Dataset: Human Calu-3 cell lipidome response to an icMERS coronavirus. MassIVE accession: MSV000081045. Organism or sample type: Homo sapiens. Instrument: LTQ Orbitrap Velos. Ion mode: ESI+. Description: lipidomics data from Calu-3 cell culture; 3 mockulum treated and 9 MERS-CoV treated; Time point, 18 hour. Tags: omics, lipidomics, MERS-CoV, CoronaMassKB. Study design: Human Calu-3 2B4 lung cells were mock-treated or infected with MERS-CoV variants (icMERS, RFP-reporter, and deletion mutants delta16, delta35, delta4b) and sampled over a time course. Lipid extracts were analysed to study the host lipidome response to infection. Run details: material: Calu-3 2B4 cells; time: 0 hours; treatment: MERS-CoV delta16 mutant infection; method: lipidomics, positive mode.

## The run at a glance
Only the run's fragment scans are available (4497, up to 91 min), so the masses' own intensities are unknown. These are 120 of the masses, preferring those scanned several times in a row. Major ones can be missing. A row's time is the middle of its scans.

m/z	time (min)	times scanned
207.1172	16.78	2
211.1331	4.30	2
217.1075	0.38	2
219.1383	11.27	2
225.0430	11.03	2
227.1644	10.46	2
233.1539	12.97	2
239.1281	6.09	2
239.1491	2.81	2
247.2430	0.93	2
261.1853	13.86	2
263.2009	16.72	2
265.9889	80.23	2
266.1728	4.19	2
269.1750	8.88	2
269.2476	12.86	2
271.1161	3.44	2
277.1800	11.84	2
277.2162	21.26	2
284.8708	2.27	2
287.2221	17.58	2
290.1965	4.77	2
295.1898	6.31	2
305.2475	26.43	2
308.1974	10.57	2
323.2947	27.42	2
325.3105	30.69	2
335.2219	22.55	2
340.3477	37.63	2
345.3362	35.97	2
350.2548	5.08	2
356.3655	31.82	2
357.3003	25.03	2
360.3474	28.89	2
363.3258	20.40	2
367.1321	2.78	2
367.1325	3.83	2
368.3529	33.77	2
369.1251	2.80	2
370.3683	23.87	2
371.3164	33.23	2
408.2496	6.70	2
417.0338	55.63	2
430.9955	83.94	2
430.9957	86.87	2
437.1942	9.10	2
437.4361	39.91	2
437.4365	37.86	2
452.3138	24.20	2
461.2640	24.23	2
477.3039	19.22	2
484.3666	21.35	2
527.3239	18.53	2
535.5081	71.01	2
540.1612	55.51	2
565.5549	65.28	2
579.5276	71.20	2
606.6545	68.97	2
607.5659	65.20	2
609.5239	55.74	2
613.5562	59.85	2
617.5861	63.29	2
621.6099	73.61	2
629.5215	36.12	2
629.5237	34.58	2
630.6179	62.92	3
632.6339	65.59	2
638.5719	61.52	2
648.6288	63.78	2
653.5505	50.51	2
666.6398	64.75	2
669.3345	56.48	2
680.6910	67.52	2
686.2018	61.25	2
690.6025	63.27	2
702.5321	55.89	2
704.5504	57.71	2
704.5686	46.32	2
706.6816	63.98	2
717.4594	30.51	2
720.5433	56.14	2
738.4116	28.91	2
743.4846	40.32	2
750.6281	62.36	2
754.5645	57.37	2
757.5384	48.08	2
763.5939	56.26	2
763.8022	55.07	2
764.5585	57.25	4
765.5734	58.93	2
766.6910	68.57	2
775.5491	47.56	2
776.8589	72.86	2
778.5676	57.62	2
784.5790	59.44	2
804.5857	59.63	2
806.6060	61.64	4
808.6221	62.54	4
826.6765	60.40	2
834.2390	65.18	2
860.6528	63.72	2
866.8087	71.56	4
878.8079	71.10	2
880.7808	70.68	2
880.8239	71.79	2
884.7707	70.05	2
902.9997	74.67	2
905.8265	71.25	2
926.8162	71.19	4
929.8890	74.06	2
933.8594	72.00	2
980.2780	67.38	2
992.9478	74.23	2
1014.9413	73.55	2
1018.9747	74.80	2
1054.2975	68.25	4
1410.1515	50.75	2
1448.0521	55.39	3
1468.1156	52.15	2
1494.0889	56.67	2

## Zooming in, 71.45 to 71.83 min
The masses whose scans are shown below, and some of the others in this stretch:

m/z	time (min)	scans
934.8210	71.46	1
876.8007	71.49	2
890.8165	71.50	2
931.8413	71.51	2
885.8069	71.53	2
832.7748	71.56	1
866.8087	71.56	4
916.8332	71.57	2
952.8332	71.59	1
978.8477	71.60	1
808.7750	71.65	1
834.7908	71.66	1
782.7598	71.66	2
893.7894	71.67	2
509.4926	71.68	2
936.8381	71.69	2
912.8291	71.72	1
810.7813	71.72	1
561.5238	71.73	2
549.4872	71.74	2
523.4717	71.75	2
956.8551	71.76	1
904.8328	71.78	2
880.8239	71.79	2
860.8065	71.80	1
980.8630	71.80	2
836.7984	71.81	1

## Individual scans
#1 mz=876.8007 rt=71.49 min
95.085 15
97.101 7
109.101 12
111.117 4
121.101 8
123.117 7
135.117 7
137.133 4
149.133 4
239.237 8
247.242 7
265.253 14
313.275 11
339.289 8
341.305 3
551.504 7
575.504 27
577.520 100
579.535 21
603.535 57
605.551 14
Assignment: triacylglycerol; TG 52:2; C55H102O6; [M+NH4]+. Only the total of carbons and double bonds is known.
Annotated peaks: 605.551 = C39H73O4+; 603.535 = C39H71O4+; 579.535 = C37H71O4+; 577.520 = C37H69O4+; 575.504 = C37H67O4+; 551.504 = C35H67O4+; 339.289 = C21H39O3+; 313.275 = C19H37O3+; 265.253 = C18H33O+; 247.242 = C18H31+; 239.237 = C16H31O+; 135.117 = C10H15+; 123.117 = C9H15+; 121.101 = C9H13+; 109.101 = C8H13+; 97.101 = C7H13+; 95.085 = C7H11+

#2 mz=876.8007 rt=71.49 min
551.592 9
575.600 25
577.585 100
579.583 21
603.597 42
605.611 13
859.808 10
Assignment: Composition C55H106NO6+; not identified further. This scan alone may not settle the call.

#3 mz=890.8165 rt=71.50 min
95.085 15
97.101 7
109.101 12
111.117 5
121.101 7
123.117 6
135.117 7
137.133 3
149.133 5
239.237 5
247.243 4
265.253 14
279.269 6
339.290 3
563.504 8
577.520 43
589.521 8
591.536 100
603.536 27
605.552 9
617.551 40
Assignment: Lipid: TG 53:2 (C56H104O6, [M+NH4]+). Sum composition; the individual chains are not resolved.
Annotated peaks: 617.551 = C40H73O4+; 605.552 = C39H73O4+; 603.536 = C39H71O4+; 591.536 = C38H71O4+; 589.521 = C38H69O4+; 577.520 = C37H69O4+; 563.504 = C36H67O4+; 279.269 = C19H35O+; 265.253 = C18H33O+; 247.243 = C18H31+; 239.237 = C16H31O+; 149.133 = C11H17+; 135.117 = C10H15+; 123.117 = C9H15+; 121.101 = C9H13+; 111.117 = C8H15+; 109.101 = C8H13+; 97.101 = C7H13+; 95.085 = C7H11+

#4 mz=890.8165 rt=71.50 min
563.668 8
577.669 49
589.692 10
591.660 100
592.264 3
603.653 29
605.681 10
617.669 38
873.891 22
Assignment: Composition C56H108NO6+; not identified further. This scan alone may not settle the call.

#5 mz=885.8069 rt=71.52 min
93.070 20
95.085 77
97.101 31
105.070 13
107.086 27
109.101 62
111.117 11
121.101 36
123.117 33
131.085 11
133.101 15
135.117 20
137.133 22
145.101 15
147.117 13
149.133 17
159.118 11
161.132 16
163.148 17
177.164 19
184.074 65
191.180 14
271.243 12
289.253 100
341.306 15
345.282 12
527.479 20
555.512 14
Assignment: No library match. Formula: undetermined. Fragments with one fitting formula: 163.148 C12H19+, 161.132 C12H17+, 149.133 C11H17+, 147.117 C11H15+, 145.101 C11H13+, 137.133 C10H17+, 135.117 C10H15+, 133.101 C10H13+, 131.085 C10H11+, 123.117 C9H15+, 121.101 C9H13+, 111.117 C8H15+, 109.101 C8H13+, 107.086 C8H11+, 105.070 C8H9+, 97.101 C7H13+, 95.085 C7H11+, 93.070 C7H9+.

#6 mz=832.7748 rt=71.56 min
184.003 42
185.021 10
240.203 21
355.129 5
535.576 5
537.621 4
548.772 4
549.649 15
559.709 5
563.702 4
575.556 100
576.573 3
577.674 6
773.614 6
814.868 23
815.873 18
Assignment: Tentative composition C53H102NO5+.

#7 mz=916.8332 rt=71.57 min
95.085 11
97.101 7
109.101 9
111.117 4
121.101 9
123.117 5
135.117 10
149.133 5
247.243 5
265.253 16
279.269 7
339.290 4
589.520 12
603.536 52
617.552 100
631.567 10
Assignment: [M+NH4]+ of TG 55:3, C58H106O6 (rule-based lipid annotation). Only the total of carbons and double bonds is known.
Annotated peaks: 631.567 = C41H75O4+; 617.552 = C40H73O4+; 603.536 = C39H71O4+; 589.520 = C38H69O4+; 339.290 = C21H39O3+; 279.269 = C19H35O+; 265.253 = C18H33O+; 247.243 = C18H31+; 149.133 = C11H17+; 135.117 = C10H15+; 123.117 = C9H15+; 121.101 = C9H13+; 111.117 = C8H15+; 109.101 = C8H13+; 97.101 = C7H13+; 95.085 = C7H11+

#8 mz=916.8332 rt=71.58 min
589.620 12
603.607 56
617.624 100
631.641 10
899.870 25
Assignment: Tentative composition C58H110NO6+.
Annotated peaks: 631.641 = C43H83O2+; 617.624 = C42H81O2+; 603.607 = C41H79O2+

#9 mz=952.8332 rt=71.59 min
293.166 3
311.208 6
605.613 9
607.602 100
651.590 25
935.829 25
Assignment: Composition C61H110NO6+; not identified further. Class: Glycerolipids.
Annotated peaks: 935.829 = C61H109NO5+•; 607.602 = C40H79O3+

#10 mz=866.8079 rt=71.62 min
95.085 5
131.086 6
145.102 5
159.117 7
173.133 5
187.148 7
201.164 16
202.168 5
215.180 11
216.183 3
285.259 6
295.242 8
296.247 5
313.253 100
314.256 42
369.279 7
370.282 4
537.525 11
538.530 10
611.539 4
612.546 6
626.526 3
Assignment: Tentative composition C54H106NO6+. The selected precursor is its M+2 isotope peak.

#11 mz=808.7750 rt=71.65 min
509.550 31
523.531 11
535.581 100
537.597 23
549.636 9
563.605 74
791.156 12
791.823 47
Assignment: Tentative composition C51H102NO5+.

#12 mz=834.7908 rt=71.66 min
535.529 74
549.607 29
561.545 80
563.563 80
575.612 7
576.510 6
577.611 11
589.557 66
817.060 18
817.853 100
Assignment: Tentative composition C53H104NO5+. This scan alone may not settle the call.

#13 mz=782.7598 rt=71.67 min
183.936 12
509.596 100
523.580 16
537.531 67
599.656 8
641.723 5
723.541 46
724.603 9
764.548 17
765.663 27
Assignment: Tentative composition C49H100NO5+.

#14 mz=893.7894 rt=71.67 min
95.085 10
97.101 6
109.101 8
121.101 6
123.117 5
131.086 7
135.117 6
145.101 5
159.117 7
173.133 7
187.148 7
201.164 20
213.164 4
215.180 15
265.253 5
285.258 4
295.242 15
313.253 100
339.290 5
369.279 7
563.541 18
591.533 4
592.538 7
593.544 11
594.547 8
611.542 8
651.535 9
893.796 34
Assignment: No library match. Formula: undetermined. Fragments with one fitting formula: 173.133 C13H17+, 159.117 C12H15+, 135.117 C10H15+, 131.086 C10H11+, 121.101 C9H13+, 109.101 C8H13+, 97.101 C7H13+, 95.085 C7H11+.

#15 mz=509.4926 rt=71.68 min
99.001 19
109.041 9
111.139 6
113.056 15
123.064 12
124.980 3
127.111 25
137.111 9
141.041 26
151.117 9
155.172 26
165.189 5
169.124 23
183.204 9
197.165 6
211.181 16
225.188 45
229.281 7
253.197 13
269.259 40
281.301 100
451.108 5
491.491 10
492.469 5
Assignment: Tentative composition C33H65O3+. This scan alone may not settle the call. Some main peaks are unassigned, so the spectrum may be mixed.

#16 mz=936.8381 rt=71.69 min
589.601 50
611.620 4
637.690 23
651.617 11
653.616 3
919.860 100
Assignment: Tentative composition C61H110NO5+. This scan alone may not settle the call.

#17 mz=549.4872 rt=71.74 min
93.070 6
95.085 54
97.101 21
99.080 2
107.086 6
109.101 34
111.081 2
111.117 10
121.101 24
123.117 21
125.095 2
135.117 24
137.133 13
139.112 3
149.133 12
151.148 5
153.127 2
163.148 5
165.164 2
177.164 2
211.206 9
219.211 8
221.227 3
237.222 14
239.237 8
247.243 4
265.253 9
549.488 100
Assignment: Composition C35H65O4+; not identified further. Class: Glycerolipids.
Annotated peaks: 549.488 = precursor; 265.253 = C18H33O+; 247.243 = C18H31+; 239.237 = C16H31O+; 237.222 = C16H29O+; 221.227 = C16H29+; 219.211 = C16H27+; 211.206 = C14H27O+; 163.148 = C12H19+; 151.148 = C11H19+; 149.133 = C11H17+; 139.112 = C9H15O+; 137.133 = C10H17+; 135.117 = C10H15+; 123.117 = C9H15+; 121.101 = C9H13+; 111.117 = C8H15+; 109.101 = C8H13+; 107.086 = C8H11+; 97.101 = C7H13+; 95.085 = C7H11+; 93.070 = C7H9+

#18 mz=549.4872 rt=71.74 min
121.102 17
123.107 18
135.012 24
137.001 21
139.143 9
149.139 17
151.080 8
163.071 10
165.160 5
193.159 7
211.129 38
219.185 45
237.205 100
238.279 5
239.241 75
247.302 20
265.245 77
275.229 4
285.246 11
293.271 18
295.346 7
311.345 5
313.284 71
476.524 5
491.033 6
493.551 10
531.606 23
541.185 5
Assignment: Composition C35H65O4+; not identified further. This scan alone may not settle the call.

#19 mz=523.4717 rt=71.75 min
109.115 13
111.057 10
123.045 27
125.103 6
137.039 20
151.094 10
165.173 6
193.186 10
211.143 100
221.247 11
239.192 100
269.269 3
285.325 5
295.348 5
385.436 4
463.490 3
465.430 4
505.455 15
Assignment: Composition C33H63O4+; not identified further. This scan alone may not settle the call.

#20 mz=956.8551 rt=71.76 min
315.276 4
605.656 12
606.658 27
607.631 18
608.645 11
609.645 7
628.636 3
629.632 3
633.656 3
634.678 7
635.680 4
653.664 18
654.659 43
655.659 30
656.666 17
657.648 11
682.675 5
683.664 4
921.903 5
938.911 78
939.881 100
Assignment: Tentative composition C61H112NO6+. The selected precursor is its M+2 isotope peak.

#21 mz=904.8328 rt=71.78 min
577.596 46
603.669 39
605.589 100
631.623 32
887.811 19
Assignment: Composition C57H110NO6+; not identified further. Class: Glycerolipids.
Annotated peaks: 887.811 = C57H107O6+ (loss of NH3); 605.589 = C40H77O3+

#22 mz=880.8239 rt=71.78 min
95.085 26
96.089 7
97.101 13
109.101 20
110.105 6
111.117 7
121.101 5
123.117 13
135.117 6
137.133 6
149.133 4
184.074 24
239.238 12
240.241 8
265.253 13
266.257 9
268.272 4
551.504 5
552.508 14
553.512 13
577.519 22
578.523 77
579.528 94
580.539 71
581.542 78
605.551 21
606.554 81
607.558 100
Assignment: Tentative composition C55H108NO6+. The selected precursor is its M+2 isotope peak.

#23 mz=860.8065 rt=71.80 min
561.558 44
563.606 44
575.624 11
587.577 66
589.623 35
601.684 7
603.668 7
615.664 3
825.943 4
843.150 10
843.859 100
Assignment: Tentative composition C55H106NO5+. This scan alone may not settle the call.

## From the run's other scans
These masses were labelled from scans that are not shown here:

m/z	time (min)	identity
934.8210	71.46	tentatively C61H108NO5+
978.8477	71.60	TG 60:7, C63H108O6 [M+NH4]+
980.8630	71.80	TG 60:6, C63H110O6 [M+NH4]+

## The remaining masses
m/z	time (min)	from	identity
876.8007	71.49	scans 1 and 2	TG 52:2, C55H102O6 [M+NH4]+
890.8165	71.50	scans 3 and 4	TG 53:2, C56H104O6 [M+NH4]+
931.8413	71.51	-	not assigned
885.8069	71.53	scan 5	not assigned
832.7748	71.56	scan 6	tentatively C53H102NO5+
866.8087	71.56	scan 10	perhaps an isotope peak of C54H106NO6+
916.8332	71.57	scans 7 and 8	TG 55:3, C58H106O6 [M+NH4]+
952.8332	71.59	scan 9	C61H110NO6+
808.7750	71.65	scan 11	tentatively C51H102NO5+
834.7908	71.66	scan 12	tentatively C53H104NO5+
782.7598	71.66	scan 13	tentatively C49H100NO5+
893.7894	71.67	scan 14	not assigned
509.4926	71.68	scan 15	tentatively C33H65O3+ (the spectrum may be mixed)
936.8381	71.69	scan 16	tentatively C61H110NO5+
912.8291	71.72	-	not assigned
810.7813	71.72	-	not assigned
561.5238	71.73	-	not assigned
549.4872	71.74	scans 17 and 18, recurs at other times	C35H65O4+ (perhaps background, or a peak's tail)
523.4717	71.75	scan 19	probably C33H63O4+
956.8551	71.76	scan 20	perhaps an isotope peak of C61H112NO6+
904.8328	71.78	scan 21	C57H110NO6+
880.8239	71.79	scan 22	perhaps an isotope peak of C55H108NO6+
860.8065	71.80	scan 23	tentatively C55H106NO5+
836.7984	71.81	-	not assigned